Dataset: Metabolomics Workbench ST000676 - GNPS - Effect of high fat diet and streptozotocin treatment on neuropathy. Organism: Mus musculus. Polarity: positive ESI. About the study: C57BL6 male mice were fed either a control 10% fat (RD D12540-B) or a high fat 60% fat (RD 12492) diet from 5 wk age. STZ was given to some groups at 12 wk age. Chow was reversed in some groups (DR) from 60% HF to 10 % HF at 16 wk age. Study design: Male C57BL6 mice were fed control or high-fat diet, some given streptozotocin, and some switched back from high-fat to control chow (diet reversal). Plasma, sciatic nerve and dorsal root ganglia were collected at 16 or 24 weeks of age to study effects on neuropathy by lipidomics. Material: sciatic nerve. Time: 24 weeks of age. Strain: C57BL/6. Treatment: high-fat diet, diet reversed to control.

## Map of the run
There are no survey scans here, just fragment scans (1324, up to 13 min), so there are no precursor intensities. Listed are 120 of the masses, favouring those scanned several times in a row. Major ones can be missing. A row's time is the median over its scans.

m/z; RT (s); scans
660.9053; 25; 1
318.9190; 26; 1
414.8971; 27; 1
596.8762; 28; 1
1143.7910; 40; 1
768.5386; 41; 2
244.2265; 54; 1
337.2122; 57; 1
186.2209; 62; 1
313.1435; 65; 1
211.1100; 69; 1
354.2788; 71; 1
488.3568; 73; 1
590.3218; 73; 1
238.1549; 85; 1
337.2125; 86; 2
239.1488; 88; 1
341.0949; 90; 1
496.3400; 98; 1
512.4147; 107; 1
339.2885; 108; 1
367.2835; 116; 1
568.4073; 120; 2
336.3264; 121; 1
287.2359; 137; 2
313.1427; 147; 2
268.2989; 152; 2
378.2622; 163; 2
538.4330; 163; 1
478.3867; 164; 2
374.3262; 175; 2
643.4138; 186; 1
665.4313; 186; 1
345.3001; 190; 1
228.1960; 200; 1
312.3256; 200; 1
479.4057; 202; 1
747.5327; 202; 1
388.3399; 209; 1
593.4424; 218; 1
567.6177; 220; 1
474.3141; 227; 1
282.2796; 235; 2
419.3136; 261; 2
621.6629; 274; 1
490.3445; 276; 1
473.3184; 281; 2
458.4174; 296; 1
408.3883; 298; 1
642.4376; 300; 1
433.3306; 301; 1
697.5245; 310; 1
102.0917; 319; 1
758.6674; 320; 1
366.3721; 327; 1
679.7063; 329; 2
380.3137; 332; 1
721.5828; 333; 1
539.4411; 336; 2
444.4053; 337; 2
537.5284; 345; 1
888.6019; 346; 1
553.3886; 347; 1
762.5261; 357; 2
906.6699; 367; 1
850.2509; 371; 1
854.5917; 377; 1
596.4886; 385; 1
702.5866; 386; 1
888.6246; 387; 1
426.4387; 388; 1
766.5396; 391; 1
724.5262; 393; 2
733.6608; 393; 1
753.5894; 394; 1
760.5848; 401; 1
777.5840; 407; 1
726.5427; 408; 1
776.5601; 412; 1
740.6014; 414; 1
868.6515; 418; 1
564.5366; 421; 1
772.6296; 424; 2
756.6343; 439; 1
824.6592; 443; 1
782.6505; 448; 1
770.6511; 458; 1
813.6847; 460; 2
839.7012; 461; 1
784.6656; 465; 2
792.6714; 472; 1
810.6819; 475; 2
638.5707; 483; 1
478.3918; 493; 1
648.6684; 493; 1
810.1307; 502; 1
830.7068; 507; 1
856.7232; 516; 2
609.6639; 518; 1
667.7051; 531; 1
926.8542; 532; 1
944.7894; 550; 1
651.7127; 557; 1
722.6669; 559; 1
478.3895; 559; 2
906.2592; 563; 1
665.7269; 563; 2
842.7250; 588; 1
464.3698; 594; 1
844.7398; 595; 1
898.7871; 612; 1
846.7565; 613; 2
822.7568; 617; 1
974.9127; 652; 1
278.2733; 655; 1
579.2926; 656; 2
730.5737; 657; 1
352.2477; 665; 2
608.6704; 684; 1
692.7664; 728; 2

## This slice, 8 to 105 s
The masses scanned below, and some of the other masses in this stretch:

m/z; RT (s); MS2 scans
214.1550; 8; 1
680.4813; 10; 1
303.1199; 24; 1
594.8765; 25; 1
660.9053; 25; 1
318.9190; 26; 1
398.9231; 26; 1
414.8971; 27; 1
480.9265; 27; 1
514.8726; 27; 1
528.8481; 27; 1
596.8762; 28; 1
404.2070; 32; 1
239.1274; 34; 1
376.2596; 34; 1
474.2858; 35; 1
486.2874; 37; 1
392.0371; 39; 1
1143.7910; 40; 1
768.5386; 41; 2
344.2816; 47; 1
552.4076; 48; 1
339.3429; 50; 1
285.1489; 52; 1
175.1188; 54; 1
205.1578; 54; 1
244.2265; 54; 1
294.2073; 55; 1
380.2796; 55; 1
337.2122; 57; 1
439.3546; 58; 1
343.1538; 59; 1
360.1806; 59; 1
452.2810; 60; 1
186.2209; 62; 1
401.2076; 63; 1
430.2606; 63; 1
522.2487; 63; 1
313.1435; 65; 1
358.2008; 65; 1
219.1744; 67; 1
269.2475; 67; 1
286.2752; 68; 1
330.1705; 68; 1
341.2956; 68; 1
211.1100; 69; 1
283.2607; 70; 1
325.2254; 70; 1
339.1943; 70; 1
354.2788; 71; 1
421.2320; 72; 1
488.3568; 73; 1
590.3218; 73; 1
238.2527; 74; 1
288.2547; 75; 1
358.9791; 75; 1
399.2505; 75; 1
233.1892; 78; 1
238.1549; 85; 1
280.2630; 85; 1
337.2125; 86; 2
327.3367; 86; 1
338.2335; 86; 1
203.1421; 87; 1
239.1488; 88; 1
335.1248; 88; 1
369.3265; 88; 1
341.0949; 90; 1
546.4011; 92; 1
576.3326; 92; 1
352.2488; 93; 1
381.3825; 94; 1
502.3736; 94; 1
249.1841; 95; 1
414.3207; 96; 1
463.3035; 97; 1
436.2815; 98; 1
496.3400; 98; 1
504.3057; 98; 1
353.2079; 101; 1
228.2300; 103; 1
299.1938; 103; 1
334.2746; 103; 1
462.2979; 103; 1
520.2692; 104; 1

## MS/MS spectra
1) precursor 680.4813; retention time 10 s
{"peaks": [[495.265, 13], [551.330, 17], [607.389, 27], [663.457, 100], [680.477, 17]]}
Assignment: [M+NH4]+ of C42H63O4P; probably Tris(2,4-di-tert-butylphenyl)phosphate, CC(C)(C)c1ccc(OP(=O)(Oc2ccc(C(C)(C)C)cc2C(C)(C)C)Oc2ccc(C(C)(C)C)cc2C(C)(C)C)c(C(C)(C)C)c1 or a near isomer. Confidence 0.78. Class: Organic phosphoric acids and derivatives.
Structure candidates for C42H63O4P [M+NH4]+, most likely first: Tris(2,4-di-tert-butylphenyl)phosphate, CC(C)(C)c1ccc(OP(=O)(Oc2ccc(C(C)(C)C)cc2C(C)(C)C)Oc2ccc(C(C)(C)C)cc2C(C)(C)C)c(C(C)(C)C)c1 36% | tris(3,5-ditert-butylphenyl) phosphate, CC(C)(C)c1cc(OP(=O)(Oc2cc(C(C)(C)C)cc(C(C)(C)C)c2)Oc2cc(C(C)(C)C)cc(C(C)(C)C)c2)cc(C(C)(C)C)c1 4% | other 60%
Peak formulas, by exact mass: 495.265 C30H40O4P+ (loss of C12H27N) | 551.330 C34H48O4P+ (loss of C8H19N) | 607.389 C38H56O4P+ (loss of C4H11N) | 663.457 C42H64O4P+ (loss of NH3) | 680.477 precursor

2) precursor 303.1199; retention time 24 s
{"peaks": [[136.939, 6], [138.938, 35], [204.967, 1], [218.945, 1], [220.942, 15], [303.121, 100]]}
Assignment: Best ion formula, uncertain: C15H20NaO5+. This ion alone may not settle the call.

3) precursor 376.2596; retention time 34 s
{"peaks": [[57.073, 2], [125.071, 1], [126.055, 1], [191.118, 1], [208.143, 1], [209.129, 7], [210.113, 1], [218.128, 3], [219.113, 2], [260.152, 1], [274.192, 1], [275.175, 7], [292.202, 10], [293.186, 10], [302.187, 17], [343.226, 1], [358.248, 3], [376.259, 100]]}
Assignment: The ion is C21H34N3O3+. Confidence 0.94. Class: Benzene and substituted derivatives.
Peak formulas, by exact mass: 125.071 C6H9N2O+ | 126.055 C6H8NO2+ | 191.118 C11H15N2O+ (loss of C10H19NO2) | 208.143 C11H18N3O+ (loss of C10H16O2) | 209.129 C11H17N2O2+ (loss of C10H17NO) | 210.113 C11H16NO3+ (loss of C10H18N2) | 218.128 C12H16N3O+ (loss of C9H18O2) | 219.113 C12H15N2O2+ (loss of C9H19NO) | 275.175 C16H23N2O2+ (loss of C5H11NO) | 292.202 C16H26N3O2+ (loss of C5H8O) | 293.186 C16H25N2O3+ (loss of C5H9N) | 302.187 C17H24N3O2+ (loss of C4H10O) | 358.248 C21H32N3O2+ (loss of H2O) | 376.259 precursor

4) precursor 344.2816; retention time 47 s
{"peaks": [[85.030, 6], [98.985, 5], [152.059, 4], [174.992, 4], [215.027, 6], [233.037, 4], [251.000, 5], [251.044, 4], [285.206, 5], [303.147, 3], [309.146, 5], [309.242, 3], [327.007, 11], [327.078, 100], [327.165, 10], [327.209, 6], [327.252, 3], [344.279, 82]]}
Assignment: The ion is C19H38NO4+. Some main peaks are unassigned, so the spectrum may be mixed.

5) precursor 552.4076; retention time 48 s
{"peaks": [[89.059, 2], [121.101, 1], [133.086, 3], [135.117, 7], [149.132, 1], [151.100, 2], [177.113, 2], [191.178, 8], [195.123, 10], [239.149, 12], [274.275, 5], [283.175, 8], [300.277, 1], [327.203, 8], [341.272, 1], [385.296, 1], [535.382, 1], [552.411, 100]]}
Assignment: Mass differences fit NH3 to 535.382. Low-mass fragments fit 149.132 C11H17+, 135.117 C10H15+, 121.101 C9H13+, 89.059 C4H9O2+.

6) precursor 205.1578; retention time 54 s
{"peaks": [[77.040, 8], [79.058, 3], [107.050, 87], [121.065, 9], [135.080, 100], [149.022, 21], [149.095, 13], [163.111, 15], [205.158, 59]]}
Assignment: The ion is C14H21O+. Confidence 1.00.
Peak formulas, by exact mass: 107.050 C7H7O+ (loss of C7H14) | 121.065 C8H9O+ (loss of C6H12) | 135.080 C9H11O+ (loss of C5H10) | 149.095 C10H13O+ (loss of C4H8) | 163.111 C11H15O+ (loss of C3H6) | 205.158 precursor

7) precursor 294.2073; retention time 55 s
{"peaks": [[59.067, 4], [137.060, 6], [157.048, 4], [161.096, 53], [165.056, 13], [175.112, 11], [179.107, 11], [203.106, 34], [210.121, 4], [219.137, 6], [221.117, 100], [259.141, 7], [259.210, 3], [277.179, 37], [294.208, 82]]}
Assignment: The ion is C17H28NO3+. Confidence 1.00.
Peak formulas, by exact mass: 137.060 C8H9O2+ (loss of C9H19NO) | 161.096 C11H13O+ (loss of C6H15NO2) | 175.112 C12H15O+ (loss of C5H13NO2) | 179.107 C11H15O2+ (loss of C6H13NO) | 219.137 C14H19O2+ (loss of C3H9NO) | 221.117 C13H17O3+ (loss of C4H11N) | 277.179 C17H25O3+ (loss of NH3) | 294.208 precursor

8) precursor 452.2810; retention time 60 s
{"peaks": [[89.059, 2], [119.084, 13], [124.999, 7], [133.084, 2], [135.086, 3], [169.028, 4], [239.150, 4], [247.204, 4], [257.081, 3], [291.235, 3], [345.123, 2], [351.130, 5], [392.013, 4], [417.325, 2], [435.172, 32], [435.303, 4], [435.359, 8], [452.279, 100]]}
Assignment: Low-mass fragments fit 89.059 C4H9O2+.

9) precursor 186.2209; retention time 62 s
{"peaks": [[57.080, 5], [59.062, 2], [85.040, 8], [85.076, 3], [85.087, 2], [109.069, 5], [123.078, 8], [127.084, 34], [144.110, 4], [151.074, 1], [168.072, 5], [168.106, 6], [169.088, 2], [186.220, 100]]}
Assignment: Unknown.

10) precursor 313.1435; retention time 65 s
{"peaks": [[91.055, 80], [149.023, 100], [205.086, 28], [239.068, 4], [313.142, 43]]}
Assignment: The ion is C19H21O4+. Confidence 1.00. Class: Benzene and substituted derivatives.
Peak formulas, by exact mass: 91.055 C7H7+ | 149.023 C8H5O3+ (loss of C11H16O) | 205.086 C12H13O3+ (loss of C7H8O) | 313.142 precursor

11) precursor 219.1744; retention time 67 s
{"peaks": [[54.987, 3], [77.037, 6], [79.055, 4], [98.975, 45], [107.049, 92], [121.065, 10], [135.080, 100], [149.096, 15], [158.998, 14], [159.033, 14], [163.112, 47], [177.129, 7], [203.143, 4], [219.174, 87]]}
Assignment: The ion is C15H23O+. Confidence 0.99.
Peak formulas, by exact mass: 79.055 C6H7+ (loss of C9H16O) | 107.049 C7H7O+ (loss of C8H16) | 121.065 C8H9O+ (loss of C7H14) | 135.080 C9H11O+ (loss of C6H12) | 149.096 C10H13O+ (loss of C5H10) | 163.112 C11H15O+ (loss of C4H8) | 203.143 C14H19O+ (loss of CH4) | 219.174 precursor

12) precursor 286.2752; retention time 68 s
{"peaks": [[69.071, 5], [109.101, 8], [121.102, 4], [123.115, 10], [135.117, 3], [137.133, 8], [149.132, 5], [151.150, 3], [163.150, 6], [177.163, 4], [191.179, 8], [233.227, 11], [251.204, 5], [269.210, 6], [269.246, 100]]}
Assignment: The ion is C17H36NO2+. Confidence 1.00.
Peak formulas, by exact mass: 109.101 C8H13+ | 121.102 C9H13+ | 137.133 C10H17+ | 149.132 C11H17+ | 191.179 C14H23+ | 233.227 C17H29+ (loss of 2 H2O + NH3) | 269.246 C17H33O2+ (loss of NH3)

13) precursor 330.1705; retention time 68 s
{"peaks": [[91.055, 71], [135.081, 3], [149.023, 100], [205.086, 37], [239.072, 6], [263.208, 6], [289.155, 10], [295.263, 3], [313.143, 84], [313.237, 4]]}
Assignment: [M+NH4]+ of C19H20O4: Benzyl butyl phthalate, CCCCOC(=O)c1ccccc1C(=O)OCc1ccccc1, or an isomer much like it. Confidence 0.99. Class: Benzene and substituted derivatives.
Peak formulas, by exact mass: 91.055 C7H7+ | 149.023 C8H5O3+ (loss of C11H19NO) | 205.086 C12H13O3+ (loss of C7H11NO) | 313.143 C19H21O4+ (loss of NH3)

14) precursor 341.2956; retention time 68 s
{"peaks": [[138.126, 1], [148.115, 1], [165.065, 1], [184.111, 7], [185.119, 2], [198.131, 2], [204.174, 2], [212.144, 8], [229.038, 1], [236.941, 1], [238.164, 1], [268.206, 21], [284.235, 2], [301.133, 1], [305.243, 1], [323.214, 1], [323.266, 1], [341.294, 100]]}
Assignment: Likely formula C23H36N2 ([M+H]+, ion C23H37N2+). Confidence 0.92.
Structure candidates for C23H36N2 [M+H]+, most likely first: CC1(C)CC=C(c2cc(C3CC(C)(C)NC(C)(C)C3)ccc2N)CC1 6% | CCCCN=C1C(Nc2c(C(C)C)cccc2C(C)C)=C(C)CC1C 4% | other 90%
Peak formulas, by exact mass: 184.111 C13H14N+ (loss of C10H23N) | 185.119 C13H15N+• | 204.174 C14H22N+ (loss of C9H15N) | 212.144 C15H18N+ (loss of C8H19N) | 268.206 C19H26N+ (loss of C4H11N) | 284.235 C20H30N+ (loss of C3H7N) | 341.294 precursor

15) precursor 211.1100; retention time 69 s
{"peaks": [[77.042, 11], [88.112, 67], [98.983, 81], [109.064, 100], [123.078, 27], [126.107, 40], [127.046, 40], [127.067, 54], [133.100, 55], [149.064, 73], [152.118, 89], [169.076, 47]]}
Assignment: Best ion formula, uncertain: C8H20O4P+. A better scan would help confirm this.

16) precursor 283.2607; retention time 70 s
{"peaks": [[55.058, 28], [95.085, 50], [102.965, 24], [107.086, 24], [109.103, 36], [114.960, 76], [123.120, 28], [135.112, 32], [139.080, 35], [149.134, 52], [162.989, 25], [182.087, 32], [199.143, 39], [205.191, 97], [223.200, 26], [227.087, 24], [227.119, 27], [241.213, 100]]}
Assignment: Mass differences fit C3H6 to 241.213.

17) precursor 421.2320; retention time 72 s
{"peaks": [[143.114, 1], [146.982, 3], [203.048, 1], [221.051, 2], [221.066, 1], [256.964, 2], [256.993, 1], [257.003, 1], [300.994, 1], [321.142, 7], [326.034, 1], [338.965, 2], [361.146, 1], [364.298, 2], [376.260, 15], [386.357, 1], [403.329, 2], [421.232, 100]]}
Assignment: The ion is C18H39NaO7P+. A better scan would help confirm this.

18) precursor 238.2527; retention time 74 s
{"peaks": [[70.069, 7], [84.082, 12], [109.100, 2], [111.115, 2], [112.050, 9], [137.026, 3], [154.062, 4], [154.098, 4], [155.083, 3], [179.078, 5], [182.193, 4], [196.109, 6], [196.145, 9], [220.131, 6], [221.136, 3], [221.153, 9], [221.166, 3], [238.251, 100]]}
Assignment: Likely formula C16H31N ([M+H]+, ion C16H32N+).

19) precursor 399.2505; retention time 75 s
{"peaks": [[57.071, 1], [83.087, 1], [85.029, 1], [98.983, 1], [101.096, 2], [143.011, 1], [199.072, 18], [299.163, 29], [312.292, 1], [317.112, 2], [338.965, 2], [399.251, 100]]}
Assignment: [M+H]+, C18H39O7P, CCCCOCCOP(=O)(OCCOCCCC)OCCOCCCC, Tri(butoxyethyl)phosphate [level 2] The isomer CCCCOC(C)OP(=O)(OC(C)OCCCC)OC(C)OCCCC fits about as well. Compound class: Organic acids and derivatives > Organic phosphoric acids and derivatives.
Peak formulas, by exact mass: 98.983 H4O4P+ | 101.096 C6H13O+ | 199.072 C6H16O5P+ | 299.163 C12H28O6P+ (loss of C6H12O) | 399.251 precursor

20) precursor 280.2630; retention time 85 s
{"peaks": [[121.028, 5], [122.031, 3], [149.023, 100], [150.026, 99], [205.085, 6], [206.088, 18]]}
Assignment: Best ion formula, uncertain: C18H34NO+. This ion alone may not settle the call. Some main peaks are unassigned, so the spectrum may be mixed.

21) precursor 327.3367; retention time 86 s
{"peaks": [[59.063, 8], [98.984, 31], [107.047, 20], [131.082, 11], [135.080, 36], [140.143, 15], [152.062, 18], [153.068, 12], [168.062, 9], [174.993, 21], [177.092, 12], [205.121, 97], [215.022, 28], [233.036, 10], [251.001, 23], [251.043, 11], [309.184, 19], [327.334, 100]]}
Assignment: Best ion formula, uncertain: C20H43N2O+. The call may need more than this one scan.

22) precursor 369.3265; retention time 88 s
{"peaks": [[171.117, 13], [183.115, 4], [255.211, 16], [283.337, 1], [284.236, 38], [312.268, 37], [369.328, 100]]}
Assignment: Likely formula C25H40N2 ([M+H]+, ion C25H41N2+). Confidence 0.88.
Peak formulas, by exact mass: 171.117 C13H15+ (loss of C12H26N2) | 183.115 C14H15+ (loss of C11H26N2) | 255.211 C19H27+ (loss of C6H14N2) | 284.236 C20H30N+ (loss of C5H11N) | 312.268 C22H34N+ (loss of C3H7N) | 369.328 precursor

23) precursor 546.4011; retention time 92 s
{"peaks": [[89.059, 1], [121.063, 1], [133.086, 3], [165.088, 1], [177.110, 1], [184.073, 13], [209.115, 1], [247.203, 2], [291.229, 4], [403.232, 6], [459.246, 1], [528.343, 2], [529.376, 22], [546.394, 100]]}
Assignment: Mass differences fit NH3 to 529.376. Low-mass fragments fit 133.086 C6H13O3+, 89.059 C4H9O2+.

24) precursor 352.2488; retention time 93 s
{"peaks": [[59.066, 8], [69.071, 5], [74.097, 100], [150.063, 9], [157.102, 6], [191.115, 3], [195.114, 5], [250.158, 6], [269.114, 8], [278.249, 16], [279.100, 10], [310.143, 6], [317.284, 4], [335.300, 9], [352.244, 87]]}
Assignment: Mass differences fit C2H2O3 to 278.249. Low-mass fragments fit 74.097 C4H12N+. Candidate ion formulas, none certain: C20H34NO4+, score 0.42.

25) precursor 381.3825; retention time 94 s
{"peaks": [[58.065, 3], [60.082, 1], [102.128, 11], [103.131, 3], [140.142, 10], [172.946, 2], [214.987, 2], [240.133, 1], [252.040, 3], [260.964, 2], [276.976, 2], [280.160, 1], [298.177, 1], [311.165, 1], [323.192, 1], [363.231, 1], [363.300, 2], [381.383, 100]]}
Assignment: Low-mass fragments fit 140.142 C9H18N+, 102.128 C6H16N+, 58.065 C3H8N+.

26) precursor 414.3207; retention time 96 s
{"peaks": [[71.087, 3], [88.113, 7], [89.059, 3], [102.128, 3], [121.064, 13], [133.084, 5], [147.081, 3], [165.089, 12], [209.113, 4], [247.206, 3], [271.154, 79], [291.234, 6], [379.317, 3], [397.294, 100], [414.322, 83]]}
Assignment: Likely formula C23H40O5 ([M+NH4]+, ion C23H44NO5+). Confidence 0.98.
Structure candidates for C23H40O5 [M+NH4]+, most likely first: CCCCCCC(C)(C)c1ccc(OCCOCCOCCOCCO)cc1 43% | nonoxynol 4, CCCCCCCCCc1ccc(OCCOCCOCCOCCO)cc1 14% | CCCCCC(C)(CC)c1ccc(OCCOCCOCCOCCO)cc1 3% | other 40%
Peak formulas, by exact mass: 121.064 C8H9O+ | 271.154 C14H23O5+ (loss of C9H21N) | 397.294 C23H41O5+ (loss of NH3) | 414.322 precursor

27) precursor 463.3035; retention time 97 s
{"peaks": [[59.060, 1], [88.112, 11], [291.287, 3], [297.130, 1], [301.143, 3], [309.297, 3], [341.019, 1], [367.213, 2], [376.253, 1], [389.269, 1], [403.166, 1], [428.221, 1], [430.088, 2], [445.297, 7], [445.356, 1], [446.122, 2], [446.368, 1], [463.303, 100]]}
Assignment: The ion is C25H44NaO6+. This ion alone may not settle the call.

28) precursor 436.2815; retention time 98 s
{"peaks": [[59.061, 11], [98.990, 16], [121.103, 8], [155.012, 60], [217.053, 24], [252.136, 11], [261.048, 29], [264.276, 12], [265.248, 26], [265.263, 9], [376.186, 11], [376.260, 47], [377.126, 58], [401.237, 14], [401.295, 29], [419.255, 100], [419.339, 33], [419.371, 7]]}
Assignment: Mass differences fit NH3 to 419.255, C2H4O2 to 376.260.

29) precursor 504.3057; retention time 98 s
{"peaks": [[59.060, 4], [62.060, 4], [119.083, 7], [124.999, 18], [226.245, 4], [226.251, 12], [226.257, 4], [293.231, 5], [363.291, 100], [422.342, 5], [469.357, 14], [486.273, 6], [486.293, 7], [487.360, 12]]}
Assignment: [M+H]+ of LPE 20:3, C25H46NO7P (rule-based lipid annotation). Double-bond position and branching are not determined.
Peak formulas, by exact mass: 62.060 C2H8NO+ | 226.251 C15H32N+ | 363.291 C23H39O3+ (loss of C2H8NO4P)

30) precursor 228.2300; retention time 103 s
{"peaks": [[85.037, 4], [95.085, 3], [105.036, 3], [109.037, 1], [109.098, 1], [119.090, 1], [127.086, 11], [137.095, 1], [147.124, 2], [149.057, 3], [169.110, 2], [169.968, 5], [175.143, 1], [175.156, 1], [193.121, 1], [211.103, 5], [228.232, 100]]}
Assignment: Unknown.

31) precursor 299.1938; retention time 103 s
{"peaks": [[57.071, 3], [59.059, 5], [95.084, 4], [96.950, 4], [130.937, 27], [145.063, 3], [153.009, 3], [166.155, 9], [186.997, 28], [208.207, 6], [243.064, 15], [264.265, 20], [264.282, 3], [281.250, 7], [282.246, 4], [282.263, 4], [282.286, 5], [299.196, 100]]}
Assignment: Low-mass fragments fit 59.059 C2H7N2+.

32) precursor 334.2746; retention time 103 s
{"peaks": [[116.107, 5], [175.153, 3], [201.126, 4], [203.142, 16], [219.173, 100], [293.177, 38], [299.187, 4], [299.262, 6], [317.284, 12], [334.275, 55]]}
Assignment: The ion is C21H36NO2+. A better scan would help confirm this. Confidence 0.96.
Peak formulas, by exact mass: 116.107 C6H14NO+ | 203.142 C14H19O+ (loss of C7H17NO) | 219.173 C15H23O+ (loss of C6H13NO) | 334.275 precursor

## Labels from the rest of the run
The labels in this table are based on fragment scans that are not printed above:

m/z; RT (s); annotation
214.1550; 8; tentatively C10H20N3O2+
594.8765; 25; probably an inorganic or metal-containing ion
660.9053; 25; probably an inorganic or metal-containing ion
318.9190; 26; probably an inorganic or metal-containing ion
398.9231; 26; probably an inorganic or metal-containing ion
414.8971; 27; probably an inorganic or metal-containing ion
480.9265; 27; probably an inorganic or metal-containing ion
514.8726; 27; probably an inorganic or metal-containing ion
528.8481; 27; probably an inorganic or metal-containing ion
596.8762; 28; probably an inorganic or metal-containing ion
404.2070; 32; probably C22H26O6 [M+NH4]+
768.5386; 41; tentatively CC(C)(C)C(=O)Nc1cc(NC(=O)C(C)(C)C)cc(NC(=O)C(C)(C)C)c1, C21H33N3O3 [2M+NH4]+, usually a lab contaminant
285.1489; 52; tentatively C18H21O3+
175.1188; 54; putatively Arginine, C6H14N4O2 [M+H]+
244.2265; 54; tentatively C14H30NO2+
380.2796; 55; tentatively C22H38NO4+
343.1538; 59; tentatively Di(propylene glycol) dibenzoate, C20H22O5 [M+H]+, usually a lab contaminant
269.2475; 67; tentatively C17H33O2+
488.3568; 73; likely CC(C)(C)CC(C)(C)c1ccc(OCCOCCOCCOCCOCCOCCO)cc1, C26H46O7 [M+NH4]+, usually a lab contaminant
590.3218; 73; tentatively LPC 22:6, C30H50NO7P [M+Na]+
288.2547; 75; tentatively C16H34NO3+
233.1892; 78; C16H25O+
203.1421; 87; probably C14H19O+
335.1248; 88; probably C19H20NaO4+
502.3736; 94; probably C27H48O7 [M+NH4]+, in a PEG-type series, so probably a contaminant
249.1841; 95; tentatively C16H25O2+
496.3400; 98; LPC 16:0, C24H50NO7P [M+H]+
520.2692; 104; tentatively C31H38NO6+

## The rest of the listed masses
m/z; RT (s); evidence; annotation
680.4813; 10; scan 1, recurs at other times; likely Tris(2,4-di-tert-butylphenyl)phosphate or an isomer, C42H63O4P [M+NH4]+, usually a lab contaminant (perhaps background, or a peak's tail)
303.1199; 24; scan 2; tentatively C15H20NaO5+
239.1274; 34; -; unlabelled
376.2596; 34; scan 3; C21H34N3O3+
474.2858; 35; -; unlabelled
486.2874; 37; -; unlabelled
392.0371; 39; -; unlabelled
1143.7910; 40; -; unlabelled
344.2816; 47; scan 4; probably C19H38NO4+ (the spectrum may be mixed)
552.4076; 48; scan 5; unlabelled
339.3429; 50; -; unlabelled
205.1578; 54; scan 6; C14H21O+
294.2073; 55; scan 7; C17H28NO3+
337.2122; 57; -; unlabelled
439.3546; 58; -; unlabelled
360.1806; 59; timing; probably [M+NH4]+ of the molecule that gives 343.1538 (tentatively Di(propylene glycol) dibenzoate), usually a lab contaminant
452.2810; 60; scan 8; unlabelled
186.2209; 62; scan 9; unlabelled
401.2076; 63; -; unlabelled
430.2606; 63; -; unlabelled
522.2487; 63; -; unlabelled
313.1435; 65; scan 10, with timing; probably [M+H]+ of the molecule that gives 330.1705 (Benzyl butyl phthalate or an isomer), usually a lab contaminant
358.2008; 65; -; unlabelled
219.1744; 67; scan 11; C15H23O+
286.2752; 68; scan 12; C17H36NO2+
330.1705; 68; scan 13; Benzyl butyl phthalate or an isomer, C19H20O4 [M+NH4]+, usually a lab contaminant
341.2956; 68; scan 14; probably C23H36N2 [M+H]+
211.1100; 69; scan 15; tentatively C8H20O4P+
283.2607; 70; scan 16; unlabelled
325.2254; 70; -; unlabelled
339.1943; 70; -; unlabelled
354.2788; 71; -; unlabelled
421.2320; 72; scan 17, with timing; probably [M+Na]+ of the molecule that gives 399.2505 (putatively Tri(butoxyethyl)phosphate or an isomer), usually a lab contaminant
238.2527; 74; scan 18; probably C16H31N [M+H]+
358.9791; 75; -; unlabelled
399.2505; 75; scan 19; putatively Tri(butoxyethyl)phosphate or an isomer, C18H39O7P [M+H]+, usually a lab contaminant
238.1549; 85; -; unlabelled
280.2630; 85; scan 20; tentatively C18H34NO+ (the spectrum may be mixed)
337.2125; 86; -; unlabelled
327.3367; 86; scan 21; tentatively C20H43N2O+
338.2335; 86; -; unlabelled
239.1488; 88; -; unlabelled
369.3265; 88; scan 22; probably C25H40N2 [M+H]+
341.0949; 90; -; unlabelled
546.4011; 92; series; likely a PEG-type polymer or detergent, in a series with steps of C2H4O
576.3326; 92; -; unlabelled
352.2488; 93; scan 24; unlabelled
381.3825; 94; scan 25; unlabelled
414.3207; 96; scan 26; probably C23H40O5 [M+NH4]+, in a PEG-type series, so probably a contaminant
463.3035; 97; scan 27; probably C25H44NaO6+
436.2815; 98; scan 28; unlabelled
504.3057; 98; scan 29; LPE 20:3, C25H46NO7P [M+H]+
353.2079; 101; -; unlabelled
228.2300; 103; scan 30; unlabelled
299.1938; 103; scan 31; unlabelled
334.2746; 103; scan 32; probably C21H36NO2+
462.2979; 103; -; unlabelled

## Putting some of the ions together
- At 59 s, 2 masses probably come from one molecule, tentatively Di(propylene glycol) dibenzoate (C20H22O5), usually a lab contaminant: 343.1538 [M+H]+ and 360.1806 [M+NH4]+.
- At 68 s, 2 masses probably come from one molecule, Benzyl butyl phthalate or an isomer (C19H20O4), usually a lab contaminant: 330.1705 [M+NH4]+ and 313.1435 [M+H]+.
- At 75 s, 2 masses probably come from one molecule, putatively Tri(butoxyethyl)phosphate or an isomer (C18H39O7P), usually a lab contaminant: 399.2505 [M+H]+ and 421.2320 [M+Na]+.